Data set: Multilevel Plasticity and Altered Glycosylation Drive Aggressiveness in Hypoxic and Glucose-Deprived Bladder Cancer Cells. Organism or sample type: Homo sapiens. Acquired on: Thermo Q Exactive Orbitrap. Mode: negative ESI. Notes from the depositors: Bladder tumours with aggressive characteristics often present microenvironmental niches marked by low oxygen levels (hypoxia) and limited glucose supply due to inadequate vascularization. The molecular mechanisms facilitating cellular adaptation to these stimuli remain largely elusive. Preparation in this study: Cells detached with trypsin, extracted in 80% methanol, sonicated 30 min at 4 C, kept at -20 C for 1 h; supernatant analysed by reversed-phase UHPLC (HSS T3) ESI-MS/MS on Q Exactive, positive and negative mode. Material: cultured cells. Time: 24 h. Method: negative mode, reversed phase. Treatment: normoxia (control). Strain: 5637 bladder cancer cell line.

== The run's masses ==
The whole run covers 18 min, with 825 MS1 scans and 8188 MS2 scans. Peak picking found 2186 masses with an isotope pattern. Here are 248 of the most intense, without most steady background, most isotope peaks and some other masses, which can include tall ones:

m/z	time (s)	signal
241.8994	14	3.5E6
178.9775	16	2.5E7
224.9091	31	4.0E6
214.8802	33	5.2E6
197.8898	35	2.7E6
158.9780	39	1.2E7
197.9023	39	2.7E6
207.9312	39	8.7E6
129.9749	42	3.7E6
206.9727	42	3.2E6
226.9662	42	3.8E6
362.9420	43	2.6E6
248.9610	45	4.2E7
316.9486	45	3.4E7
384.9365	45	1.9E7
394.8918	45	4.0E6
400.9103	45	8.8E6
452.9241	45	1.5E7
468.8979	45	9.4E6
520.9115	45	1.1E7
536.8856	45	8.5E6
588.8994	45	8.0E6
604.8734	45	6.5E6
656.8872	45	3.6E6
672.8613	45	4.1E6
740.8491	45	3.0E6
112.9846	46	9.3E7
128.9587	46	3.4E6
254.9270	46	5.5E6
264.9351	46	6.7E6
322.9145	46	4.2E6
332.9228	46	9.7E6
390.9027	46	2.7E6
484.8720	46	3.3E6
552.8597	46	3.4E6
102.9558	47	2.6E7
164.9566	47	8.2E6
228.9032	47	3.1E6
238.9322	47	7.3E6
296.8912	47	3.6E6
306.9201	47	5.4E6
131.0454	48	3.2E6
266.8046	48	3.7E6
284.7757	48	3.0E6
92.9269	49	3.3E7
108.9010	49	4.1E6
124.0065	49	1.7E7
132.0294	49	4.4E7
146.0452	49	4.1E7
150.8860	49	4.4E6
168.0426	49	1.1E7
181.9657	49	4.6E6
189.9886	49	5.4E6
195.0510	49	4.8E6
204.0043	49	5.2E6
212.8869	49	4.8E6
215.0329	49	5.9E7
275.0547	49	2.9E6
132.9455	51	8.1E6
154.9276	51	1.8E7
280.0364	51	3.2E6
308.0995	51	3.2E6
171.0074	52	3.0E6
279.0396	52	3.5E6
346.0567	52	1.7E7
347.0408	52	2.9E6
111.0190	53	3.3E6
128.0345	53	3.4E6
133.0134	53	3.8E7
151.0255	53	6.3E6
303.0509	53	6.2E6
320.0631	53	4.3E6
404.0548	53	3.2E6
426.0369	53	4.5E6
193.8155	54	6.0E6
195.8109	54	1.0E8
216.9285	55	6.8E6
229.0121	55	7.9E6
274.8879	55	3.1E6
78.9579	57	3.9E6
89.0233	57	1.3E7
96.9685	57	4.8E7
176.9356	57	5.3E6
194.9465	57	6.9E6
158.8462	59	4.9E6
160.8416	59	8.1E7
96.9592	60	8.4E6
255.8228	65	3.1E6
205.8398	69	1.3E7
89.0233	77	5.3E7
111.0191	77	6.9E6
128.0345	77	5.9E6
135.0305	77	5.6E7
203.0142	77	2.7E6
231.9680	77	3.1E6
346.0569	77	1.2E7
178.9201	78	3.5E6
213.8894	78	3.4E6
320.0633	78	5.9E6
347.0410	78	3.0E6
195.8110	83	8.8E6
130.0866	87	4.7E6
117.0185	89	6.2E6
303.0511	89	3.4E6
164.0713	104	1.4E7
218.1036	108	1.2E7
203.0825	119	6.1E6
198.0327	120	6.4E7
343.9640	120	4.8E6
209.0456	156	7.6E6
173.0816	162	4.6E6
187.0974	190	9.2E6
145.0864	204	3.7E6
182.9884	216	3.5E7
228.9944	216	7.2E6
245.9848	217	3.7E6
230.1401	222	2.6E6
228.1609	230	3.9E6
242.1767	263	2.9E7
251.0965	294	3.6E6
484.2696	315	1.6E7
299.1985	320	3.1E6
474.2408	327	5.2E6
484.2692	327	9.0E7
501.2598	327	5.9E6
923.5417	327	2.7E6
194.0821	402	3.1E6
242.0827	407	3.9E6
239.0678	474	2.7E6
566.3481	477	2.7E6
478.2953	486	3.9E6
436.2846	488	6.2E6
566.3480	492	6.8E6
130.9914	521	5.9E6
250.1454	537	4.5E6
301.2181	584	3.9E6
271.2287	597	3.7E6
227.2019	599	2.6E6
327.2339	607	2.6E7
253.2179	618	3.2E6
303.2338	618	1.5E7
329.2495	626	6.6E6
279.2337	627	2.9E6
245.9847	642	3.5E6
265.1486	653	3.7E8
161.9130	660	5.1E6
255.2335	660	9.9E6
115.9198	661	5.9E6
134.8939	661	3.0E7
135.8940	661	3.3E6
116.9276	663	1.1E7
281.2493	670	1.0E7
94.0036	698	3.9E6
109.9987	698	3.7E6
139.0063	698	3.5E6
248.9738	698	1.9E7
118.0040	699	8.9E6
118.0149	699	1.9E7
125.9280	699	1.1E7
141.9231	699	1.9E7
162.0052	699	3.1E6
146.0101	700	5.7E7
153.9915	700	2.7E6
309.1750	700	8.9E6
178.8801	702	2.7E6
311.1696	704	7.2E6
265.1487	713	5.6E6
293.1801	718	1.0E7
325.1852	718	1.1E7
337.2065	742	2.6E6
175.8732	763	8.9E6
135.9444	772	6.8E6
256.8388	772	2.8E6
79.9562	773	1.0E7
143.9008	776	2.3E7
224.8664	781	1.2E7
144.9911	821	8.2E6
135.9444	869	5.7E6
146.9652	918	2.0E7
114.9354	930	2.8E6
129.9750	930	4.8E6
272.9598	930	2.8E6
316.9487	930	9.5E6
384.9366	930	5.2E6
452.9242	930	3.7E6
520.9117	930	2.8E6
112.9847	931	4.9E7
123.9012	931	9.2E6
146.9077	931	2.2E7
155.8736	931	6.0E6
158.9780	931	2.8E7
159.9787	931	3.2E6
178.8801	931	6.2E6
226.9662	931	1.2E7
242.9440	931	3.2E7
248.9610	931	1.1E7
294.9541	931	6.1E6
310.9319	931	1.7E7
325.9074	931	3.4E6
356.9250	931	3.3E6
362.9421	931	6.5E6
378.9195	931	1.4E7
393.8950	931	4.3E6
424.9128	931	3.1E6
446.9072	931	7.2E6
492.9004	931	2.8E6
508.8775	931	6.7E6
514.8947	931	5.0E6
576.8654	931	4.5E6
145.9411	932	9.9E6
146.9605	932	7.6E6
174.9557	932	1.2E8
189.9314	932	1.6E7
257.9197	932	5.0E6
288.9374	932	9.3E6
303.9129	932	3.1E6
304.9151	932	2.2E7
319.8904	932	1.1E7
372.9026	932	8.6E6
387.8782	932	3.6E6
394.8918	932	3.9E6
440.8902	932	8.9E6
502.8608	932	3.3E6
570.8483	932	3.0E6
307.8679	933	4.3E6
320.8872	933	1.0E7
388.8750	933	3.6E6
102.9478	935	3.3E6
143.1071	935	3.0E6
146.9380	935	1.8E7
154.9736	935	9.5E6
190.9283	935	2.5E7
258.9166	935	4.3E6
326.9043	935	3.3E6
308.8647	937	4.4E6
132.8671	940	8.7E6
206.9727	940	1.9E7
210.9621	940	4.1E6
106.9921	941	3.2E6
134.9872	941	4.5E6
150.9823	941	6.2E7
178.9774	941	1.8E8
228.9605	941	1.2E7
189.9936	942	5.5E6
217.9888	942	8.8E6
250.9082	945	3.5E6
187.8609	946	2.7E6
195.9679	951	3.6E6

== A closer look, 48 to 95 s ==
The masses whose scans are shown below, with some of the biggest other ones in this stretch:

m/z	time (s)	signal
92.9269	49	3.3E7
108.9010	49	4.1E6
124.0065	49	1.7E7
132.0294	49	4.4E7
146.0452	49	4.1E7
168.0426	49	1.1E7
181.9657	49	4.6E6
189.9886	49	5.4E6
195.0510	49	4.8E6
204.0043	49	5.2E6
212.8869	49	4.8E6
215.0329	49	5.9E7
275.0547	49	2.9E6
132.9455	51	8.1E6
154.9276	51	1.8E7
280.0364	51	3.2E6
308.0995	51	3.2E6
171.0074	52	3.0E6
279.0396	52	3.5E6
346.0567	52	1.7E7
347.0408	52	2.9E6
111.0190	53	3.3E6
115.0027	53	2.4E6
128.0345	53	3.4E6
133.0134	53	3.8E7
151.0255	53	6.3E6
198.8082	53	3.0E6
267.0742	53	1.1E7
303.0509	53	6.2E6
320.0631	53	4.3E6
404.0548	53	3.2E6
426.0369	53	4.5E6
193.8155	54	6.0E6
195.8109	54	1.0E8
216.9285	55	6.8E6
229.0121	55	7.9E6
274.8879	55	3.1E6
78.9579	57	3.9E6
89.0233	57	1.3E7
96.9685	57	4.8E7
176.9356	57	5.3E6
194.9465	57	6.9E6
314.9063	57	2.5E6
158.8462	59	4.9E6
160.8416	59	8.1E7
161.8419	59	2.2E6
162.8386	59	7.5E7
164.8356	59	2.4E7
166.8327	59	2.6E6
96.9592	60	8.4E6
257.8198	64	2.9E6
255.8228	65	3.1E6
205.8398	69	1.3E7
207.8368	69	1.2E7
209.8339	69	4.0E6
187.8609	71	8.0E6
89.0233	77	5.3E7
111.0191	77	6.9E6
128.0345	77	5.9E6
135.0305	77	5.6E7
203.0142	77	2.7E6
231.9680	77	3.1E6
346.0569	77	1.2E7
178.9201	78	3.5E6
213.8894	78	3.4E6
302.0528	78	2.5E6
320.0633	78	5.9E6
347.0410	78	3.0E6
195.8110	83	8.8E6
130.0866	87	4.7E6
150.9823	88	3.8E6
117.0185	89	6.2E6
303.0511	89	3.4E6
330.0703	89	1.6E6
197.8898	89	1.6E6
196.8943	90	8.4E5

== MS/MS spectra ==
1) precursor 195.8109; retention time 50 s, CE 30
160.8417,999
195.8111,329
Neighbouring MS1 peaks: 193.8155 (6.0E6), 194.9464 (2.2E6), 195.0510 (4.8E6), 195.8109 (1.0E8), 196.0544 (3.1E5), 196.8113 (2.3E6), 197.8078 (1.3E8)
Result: Reads as inorganic or metal-containing ion. This scan alone may not settle the call.

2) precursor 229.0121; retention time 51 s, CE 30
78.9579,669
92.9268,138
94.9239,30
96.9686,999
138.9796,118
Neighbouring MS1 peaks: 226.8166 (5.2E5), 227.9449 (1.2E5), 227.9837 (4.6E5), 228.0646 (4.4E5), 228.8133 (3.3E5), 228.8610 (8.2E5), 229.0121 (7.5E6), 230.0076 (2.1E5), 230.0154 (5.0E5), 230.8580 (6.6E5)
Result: Ion formula probably C5H10O8P-. This ion alone may not settle the call.

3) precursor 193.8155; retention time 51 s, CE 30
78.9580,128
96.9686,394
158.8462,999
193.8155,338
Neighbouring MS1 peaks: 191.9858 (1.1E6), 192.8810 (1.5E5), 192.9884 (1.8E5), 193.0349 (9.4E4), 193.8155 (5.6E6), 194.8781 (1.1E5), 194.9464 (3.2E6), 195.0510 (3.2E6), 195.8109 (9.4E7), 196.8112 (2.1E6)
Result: Reads as inorganic or metal-containing ion.

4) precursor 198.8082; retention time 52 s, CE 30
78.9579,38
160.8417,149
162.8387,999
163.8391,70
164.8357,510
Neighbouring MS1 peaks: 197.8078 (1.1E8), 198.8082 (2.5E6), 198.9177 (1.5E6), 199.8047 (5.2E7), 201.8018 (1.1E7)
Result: Reads as inorganic or metal-containing ion.

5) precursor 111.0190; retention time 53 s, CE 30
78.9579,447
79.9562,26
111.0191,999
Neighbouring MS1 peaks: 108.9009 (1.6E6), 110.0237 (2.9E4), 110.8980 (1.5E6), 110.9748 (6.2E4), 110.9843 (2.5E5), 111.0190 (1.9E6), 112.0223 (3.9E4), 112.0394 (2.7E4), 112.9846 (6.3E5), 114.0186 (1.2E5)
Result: Reads as inorganic or metal-containing ion.

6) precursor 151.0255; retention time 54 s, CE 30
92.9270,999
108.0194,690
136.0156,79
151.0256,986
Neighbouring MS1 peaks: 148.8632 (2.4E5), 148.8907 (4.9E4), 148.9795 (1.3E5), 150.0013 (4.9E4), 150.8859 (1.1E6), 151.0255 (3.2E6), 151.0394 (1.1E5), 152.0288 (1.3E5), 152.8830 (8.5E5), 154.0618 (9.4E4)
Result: Ion formula probably C4H7O6-. This ion alone may not settle the call. Some main peaks are unassigned, so the spectrum may be mixed.

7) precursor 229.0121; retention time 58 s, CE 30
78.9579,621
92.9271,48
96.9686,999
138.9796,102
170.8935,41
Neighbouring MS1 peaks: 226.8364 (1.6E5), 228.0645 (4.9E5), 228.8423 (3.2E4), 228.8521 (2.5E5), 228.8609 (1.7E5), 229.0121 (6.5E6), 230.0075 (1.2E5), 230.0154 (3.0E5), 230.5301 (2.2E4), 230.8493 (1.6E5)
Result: Ion formula probably C5H10O8P-. This ion alone may not settle the call.

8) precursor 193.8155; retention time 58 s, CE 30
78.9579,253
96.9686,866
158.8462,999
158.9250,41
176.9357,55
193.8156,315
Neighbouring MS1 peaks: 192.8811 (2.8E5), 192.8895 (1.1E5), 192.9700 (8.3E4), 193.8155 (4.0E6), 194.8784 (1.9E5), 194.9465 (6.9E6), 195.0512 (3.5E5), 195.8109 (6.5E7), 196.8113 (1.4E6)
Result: Reads as inorganic or metal-containing ion.

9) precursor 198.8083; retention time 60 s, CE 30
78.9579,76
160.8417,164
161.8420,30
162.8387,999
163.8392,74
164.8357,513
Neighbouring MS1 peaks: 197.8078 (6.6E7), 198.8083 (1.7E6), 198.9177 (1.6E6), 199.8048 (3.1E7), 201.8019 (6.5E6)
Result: Reads as inorganic or metal-containing ion. The spectrum may be mixed.

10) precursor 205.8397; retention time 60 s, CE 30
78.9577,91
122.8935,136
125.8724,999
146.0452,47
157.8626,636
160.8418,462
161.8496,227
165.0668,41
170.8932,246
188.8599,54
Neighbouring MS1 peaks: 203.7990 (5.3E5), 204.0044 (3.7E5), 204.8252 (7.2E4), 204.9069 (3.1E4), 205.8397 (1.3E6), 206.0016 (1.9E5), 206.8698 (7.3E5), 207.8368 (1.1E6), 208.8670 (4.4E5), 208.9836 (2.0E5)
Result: Reads as inorganic or metal-containing ion.

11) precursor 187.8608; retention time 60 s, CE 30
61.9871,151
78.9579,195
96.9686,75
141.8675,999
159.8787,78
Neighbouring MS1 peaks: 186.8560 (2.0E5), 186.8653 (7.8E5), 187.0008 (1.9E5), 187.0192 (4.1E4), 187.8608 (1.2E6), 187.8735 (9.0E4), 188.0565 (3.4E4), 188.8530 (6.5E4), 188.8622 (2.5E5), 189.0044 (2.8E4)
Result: Reads as inorganic or metal-containing ion.

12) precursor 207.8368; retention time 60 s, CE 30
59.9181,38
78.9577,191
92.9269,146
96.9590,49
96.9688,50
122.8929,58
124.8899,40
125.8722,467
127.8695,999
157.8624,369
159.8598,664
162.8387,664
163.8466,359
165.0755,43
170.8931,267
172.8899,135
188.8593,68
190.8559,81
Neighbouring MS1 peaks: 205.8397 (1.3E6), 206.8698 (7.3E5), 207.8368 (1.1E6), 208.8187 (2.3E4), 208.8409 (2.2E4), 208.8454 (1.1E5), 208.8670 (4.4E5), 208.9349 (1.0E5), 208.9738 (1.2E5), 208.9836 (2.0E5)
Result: Reads as inorganic or metal-containing ion.

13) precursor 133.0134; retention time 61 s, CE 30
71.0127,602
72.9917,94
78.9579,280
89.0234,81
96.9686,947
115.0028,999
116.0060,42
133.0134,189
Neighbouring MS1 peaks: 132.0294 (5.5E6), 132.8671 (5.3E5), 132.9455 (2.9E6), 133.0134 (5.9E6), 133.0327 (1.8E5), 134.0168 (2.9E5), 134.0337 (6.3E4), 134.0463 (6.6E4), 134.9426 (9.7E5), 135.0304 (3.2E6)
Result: Ion formula probably C4H5O5-. This scan alone may not settle the call.

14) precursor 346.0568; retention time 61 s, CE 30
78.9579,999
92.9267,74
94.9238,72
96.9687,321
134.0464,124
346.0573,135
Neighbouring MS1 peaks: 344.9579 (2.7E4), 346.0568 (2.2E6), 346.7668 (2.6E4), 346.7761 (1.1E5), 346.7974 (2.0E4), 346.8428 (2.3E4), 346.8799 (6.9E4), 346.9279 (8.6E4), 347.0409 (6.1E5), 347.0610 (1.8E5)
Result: Ion formula probably C10H13N5O7P-. This scan alone may not settle the call.

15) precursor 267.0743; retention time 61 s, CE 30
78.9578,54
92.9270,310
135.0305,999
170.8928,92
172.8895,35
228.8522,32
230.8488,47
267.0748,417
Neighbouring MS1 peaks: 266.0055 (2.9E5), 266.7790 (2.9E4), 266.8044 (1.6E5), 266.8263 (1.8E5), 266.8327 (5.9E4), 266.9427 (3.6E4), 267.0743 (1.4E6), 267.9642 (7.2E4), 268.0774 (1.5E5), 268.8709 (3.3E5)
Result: Tentatively Inosine, O=c1nc[nH]c2c1ncn2C1OC(CO)C(O)C1O or a related isomer (C10H12N4O5, [M-H]-).
Structure candidates for C10H12N4O5 [M-H]-, most likely first: Inosine, O=c1nc[nH]c2c1ncn2C1OC(CO)C(O)C1O, p=0.25 | O=C1N=CN=C2C1C=NN2C1OC(CO)C(O)C1O, p=0.07 | 2-(hydroxymethyl)-5-(7H-purin-6-yloxy)oxolane-3,4-diol, OCC1OC(Oc2ncnc3nc[nH]c23)C(O)C1O, p=0.04 | 2-(hydroxymethyl)-5-(2-hydroxypurin-9-yl)oxolane-3,4-diol, O=c1nc2c(c[nH]1)ncn2C1OC(CO)C(O)C1O, p=0.04 | 2-(6-hydroxypurin-9-yl)oxane-3,4,5-triol, Oc1ncnc2c1ncn2C1OCC(O)C(O)C1O, p=0.04 | other, p=0.56

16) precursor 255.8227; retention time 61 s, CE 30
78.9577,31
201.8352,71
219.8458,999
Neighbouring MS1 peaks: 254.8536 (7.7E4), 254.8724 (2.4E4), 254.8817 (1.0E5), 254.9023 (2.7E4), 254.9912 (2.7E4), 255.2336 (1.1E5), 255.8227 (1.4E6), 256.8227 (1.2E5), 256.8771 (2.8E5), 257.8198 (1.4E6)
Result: Reads as inorganic or metal-containing ion.

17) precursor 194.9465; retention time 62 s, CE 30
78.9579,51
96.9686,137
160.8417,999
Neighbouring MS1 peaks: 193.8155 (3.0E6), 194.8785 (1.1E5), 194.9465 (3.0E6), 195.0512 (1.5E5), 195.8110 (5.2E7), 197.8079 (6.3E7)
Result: Reads as inorganic or metal-containing ion.

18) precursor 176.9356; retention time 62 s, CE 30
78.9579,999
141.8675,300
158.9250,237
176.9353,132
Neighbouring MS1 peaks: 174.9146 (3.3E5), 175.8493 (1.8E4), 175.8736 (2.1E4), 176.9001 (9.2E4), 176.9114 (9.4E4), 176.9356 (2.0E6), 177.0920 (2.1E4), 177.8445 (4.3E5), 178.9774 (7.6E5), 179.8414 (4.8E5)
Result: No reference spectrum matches. No confident formula. Neutral losses: H2O to 158.9250, H3PO4 to 78.9579.

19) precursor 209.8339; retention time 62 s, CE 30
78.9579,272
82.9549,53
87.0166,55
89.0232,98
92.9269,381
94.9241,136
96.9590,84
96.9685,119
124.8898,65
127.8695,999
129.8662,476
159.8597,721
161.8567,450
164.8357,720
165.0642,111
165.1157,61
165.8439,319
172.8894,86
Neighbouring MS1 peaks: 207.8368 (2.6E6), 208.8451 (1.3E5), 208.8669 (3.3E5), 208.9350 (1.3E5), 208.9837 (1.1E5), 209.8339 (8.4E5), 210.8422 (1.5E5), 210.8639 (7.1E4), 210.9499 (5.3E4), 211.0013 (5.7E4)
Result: Reads as inorganic or metal-containing ion.

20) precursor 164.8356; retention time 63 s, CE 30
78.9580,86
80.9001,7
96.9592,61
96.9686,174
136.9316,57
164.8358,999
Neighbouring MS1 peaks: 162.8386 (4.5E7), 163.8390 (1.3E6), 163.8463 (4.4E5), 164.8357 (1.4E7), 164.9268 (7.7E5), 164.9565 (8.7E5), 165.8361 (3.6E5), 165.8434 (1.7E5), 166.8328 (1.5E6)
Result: Reads as inorganic or metal-containing ion.

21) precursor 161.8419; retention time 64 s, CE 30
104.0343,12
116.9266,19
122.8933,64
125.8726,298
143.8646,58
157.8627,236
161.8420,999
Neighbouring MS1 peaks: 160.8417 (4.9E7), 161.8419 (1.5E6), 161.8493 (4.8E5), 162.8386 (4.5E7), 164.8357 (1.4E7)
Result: Reads as inorganic or metal-containing ion.

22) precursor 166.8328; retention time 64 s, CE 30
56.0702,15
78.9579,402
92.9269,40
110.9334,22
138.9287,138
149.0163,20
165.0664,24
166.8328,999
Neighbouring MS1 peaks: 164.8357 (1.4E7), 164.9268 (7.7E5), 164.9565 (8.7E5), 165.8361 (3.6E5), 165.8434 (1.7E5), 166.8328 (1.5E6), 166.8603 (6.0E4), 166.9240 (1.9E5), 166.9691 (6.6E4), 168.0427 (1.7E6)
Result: Reads as inorganic or metal-containing ion.

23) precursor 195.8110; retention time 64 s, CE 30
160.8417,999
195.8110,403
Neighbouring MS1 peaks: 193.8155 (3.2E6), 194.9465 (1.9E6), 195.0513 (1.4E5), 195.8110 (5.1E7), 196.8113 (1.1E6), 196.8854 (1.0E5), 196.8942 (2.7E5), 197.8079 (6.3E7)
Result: Reads as inorganic or metal-containing ion.

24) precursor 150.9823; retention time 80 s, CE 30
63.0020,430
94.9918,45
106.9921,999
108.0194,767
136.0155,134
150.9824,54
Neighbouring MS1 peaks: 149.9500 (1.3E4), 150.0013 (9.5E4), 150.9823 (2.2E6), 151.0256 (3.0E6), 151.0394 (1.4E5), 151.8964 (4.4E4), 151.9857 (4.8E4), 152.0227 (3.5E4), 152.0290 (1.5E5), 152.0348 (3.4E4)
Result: Ion formula probably C2H3N2O4S-. The spectrum may be mixed.

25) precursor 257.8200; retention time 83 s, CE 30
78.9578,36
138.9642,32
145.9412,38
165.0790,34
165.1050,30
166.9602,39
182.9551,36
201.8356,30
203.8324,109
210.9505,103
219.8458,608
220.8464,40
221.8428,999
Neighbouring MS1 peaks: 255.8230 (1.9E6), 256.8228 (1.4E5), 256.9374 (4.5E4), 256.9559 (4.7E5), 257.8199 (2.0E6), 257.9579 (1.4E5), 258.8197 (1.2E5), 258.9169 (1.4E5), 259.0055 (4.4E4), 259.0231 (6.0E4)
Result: Reads as inorganic or metal-containing ion.

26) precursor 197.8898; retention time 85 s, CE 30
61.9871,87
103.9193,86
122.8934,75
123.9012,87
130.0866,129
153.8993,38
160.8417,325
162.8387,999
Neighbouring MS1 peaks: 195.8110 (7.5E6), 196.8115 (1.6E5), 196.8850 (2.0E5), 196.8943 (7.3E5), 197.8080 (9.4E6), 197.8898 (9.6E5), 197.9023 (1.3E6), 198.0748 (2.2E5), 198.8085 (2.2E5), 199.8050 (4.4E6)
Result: Reads as inorganic or metal-containing ion. The spectrum may be mixed.

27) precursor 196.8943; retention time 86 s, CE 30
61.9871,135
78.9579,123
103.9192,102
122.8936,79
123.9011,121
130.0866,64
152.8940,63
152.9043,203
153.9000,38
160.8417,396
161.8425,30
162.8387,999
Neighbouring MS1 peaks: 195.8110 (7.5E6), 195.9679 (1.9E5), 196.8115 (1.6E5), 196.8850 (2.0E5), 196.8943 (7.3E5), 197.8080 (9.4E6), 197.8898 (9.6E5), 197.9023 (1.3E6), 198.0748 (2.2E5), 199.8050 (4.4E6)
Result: Reads as inorganic or metal-containing ion.

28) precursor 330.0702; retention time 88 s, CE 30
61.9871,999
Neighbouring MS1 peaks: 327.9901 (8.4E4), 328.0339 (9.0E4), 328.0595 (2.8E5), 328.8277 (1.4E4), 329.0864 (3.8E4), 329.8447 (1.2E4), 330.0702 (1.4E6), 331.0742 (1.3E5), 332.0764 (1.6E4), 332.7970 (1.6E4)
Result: Reads as inorganic or metal-containing ion.

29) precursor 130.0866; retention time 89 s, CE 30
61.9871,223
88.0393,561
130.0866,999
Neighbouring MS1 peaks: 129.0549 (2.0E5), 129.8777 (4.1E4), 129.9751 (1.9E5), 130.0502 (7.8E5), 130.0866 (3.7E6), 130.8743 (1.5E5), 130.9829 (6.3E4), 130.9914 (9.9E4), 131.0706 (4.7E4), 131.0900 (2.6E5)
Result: Composition C6H12NO2-; not identified further. This scan alone may not settle the call.

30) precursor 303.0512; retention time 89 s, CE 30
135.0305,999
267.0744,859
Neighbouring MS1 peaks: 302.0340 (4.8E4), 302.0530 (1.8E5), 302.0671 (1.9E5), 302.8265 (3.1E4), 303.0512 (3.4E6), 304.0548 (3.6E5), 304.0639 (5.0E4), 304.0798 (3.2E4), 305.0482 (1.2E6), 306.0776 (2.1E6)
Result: [M+Cl]- of C10H12N4O5; best candidate, uncertain: Inosine, O=c1nc[nH]c2c1ncn2C1OC(CO)C(O)C1O.
Structure candidates for C10H12N4O5 [M+Cl]-, most likely first: Inosine, O=c1nc[nH]c2c1ncn2C1OC(CO)C(O)C1O, p=0.59 | other, p=0.41

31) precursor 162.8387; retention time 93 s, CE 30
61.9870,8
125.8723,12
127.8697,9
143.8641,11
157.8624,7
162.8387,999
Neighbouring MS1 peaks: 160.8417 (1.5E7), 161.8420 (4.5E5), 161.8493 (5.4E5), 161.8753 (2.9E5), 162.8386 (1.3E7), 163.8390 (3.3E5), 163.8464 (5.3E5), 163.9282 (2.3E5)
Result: Reads as inorganic or metal-containing ion.

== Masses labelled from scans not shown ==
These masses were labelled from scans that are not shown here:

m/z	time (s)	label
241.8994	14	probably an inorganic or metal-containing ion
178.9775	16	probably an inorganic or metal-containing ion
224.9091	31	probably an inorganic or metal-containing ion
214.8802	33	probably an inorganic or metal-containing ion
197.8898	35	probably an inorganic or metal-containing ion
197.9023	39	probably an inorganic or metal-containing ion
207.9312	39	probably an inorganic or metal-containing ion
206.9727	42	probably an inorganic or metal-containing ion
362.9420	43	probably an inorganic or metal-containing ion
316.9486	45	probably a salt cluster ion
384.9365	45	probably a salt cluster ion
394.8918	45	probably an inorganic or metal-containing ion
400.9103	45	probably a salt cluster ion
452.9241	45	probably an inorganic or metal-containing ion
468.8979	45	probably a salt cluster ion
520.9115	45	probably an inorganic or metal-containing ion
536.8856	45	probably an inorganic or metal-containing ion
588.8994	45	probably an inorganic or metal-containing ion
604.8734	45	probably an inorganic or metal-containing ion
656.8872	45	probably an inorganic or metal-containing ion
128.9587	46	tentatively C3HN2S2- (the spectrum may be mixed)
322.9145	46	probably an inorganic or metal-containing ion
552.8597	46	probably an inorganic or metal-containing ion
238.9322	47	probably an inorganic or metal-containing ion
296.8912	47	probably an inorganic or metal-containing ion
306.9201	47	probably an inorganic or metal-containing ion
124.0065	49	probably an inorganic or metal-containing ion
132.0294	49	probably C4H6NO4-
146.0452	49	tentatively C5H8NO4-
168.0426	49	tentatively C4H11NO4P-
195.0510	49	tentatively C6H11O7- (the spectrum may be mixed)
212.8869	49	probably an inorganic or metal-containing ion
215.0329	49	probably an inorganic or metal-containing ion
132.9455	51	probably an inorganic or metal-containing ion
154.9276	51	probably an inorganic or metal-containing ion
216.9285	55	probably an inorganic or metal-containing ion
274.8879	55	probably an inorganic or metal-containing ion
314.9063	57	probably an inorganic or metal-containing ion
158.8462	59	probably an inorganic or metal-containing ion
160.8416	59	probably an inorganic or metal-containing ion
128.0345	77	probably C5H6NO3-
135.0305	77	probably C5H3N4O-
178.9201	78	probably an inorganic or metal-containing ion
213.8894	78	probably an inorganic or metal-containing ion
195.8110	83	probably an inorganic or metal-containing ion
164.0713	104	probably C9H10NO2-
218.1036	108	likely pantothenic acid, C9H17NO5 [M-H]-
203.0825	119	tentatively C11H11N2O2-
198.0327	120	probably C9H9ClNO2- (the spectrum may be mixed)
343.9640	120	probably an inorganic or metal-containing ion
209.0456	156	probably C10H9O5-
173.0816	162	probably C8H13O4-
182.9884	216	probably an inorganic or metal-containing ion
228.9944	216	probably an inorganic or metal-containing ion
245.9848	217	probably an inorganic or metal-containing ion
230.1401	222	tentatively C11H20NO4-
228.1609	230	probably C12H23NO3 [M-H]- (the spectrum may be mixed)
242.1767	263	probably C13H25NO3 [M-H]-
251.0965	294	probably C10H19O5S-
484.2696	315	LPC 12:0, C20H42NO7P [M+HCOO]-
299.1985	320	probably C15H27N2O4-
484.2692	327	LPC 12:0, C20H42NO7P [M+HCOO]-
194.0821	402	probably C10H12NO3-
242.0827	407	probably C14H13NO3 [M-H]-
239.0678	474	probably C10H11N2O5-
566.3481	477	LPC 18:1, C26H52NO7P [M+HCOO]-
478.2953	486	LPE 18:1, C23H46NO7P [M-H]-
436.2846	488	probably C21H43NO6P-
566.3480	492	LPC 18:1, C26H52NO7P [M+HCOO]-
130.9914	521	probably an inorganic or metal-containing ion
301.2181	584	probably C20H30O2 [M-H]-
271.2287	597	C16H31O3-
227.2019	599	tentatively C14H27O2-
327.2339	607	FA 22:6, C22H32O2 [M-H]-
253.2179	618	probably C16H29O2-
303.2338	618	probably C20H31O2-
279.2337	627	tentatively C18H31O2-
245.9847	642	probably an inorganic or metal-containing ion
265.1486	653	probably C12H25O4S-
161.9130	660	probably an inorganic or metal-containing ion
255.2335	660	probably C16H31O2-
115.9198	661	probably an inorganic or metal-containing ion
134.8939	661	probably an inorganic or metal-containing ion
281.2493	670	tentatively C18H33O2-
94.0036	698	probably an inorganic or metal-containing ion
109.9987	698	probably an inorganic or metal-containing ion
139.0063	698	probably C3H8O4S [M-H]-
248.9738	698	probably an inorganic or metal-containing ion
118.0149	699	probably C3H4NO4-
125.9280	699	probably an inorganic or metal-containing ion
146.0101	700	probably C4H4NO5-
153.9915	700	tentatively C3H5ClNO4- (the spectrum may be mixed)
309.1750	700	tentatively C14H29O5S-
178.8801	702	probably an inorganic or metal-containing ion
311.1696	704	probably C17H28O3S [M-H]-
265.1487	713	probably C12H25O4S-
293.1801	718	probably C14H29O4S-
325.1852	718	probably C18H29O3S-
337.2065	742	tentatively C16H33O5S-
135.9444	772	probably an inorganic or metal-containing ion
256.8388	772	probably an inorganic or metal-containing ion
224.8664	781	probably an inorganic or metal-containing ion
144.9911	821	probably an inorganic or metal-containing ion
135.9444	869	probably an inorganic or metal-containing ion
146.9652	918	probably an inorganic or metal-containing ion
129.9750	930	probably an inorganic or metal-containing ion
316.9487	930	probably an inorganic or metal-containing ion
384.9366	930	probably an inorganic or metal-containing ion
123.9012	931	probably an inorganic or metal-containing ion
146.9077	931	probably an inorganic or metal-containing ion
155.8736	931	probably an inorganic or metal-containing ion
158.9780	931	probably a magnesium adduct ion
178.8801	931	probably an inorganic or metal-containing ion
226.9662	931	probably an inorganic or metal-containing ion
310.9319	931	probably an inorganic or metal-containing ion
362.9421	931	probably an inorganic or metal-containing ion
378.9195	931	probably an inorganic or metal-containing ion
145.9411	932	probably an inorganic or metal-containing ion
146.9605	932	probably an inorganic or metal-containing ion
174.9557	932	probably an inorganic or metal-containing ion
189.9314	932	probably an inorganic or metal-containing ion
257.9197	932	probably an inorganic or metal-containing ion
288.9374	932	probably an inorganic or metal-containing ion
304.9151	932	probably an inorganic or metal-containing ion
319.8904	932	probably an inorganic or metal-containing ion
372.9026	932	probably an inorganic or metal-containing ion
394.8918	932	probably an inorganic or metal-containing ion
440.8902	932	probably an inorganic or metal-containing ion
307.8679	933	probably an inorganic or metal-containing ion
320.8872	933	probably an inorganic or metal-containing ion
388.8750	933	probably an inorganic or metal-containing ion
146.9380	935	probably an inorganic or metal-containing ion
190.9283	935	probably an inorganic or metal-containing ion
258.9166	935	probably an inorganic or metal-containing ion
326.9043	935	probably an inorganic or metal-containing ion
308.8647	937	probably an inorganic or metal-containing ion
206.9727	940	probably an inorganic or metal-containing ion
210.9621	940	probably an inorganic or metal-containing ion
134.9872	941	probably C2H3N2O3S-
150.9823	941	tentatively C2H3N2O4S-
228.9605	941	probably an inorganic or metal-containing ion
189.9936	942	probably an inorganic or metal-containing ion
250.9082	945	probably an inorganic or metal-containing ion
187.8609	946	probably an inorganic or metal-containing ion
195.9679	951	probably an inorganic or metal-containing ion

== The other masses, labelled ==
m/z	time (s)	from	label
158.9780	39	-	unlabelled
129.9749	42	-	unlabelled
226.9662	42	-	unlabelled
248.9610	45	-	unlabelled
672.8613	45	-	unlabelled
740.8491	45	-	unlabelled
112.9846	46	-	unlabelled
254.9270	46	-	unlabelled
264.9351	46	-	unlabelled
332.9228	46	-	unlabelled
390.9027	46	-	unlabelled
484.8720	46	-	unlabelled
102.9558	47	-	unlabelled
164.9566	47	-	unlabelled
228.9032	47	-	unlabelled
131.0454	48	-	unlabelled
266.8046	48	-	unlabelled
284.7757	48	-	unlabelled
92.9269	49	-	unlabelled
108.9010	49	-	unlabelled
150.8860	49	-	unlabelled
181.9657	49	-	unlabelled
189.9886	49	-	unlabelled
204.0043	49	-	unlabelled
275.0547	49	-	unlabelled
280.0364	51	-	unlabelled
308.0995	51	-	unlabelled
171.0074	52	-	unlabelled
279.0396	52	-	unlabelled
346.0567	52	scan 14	tentatively C10H13N5O7P-
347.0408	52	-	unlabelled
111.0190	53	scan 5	probably an inorganic or metal-containing ion
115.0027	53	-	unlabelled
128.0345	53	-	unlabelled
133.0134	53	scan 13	tentatively C4H5O5-
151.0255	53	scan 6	tentatively C4H7O6- (the spectrum may be mixed)
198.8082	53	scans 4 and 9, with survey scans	probably an isotope peak of 195.8109
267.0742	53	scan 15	tentatively Inosine or an isomer, C10H12N4O5 [M-H]-
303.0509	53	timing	probably [M+Cl]- of the molecule that gives 267.0742 (tentatively Inosine or an isomer)
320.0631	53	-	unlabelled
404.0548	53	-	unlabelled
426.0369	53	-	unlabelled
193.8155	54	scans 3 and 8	probably an inorganic or metal-containing ion
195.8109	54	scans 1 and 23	probably an inorganic or metal-containing ion
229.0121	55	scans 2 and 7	tentatively C5H10O8P-
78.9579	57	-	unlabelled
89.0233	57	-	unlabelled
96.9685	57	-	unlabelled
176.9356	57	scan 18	unlabelled
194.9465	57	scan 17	probably an inorganic or metal-containing ion
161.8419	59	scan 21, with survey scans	probably an isotope peak of 160.8416
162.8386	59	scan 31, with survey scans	probably an isotope peak of 160.8416
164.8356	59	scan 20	probably an inorganic or metal-containing ion
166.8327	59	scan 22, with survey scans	probably an isotope peak of 164.8356
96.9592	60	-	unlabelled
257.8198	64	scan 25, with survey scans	probably an isotope peak of 255.8228
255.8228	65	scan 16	probably an inorganic or metal-containing ion
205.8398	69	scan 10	probably an inorganic or metal-containing ion
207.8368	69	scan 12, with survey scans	probably an isotope peak of 205.8398
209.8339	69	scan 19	probably an inorganic or metal-containing ion
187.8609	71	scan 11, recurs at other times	probably an inorganic or metal-containing ion (perhaps background, or a peak's tail)
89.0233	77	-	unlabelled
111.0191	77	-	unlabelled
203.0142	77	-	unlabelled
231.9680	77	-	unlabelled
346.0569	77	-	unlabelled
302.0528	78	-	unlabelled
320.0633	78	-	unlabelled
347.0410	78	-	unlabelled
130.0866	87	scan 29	probably C6H12NO2-
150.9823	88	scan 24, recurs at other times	tentatively C2H3N2O4S- (the spectrum may be mixed) (perhaps background, or a peak's tail)
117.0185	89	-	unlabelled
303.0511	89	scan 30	tentatively Inosine, C10H12N4O5 [M+Cl]-
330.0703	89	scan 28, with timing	probably [M+NO3]- of the molecule that gives 303.0511 (tentatively Inosine)
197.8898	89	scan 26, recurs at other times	probably an inorganic or metal-containing ion (perhaps background, or a peak's tail)
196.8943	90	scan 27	probably an inorganic or metal-containing ion
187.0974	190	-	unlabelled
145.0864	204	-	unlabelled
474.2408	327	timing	probably [M+Cl]- of the molecule that gives 484.2692 (LPC 12:0)
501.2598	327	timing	probably [M+NO3]- of the molecule that gives 484.2692 (LPC 12:0)
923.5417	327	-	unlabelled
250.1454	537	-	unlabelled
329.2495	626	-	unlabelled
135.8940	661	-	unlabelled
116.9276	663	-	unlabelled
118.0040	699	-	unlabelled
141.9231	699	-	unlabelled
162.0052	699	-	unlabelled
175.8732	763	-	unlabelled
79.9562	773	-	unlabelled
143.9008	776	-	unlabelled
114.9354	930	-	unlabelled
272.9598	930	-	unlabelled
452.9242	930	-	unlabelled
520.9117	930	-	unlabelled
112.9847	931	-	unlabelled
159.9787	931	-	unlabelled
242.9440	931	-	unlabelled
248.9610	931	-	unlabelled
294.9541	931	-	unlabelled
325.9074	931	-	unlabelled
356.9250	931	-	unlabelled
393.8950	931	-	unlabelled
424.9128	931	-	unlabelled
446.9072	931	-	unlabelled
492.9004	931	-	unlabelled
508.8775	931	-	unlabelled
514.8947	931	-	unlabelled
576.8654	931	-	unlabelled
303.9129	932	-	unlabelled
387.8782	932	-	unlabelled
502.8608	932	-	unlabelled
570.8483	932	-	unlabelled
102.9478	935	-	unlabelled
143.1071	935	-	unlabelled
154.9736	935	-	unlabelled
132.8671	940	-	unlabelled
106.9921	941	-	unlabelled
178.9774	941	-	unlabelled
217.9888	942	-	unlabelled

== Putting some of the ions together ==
- At 53 s, 2 masses probably come from one molecule, tentatively Inosine or an isomer (C10H12N4O5): 267.0742 [M-H]- and 303.0509 [M+Cl]-.
- At 89 s, 2 masses probably come from one molecule, tentatively Inosine (C10H12N4O5): 303.0511 [M+Cl]- and 330.0703 [M+NO3]-.
- At 327 s, 3 masses probably come from one molecule, LPC 12:0 (C20H42NO7P): 484.2692 [M+HCOO]-, 474.2408 [M+Cl]- and 501.2598 [M+NO3]-.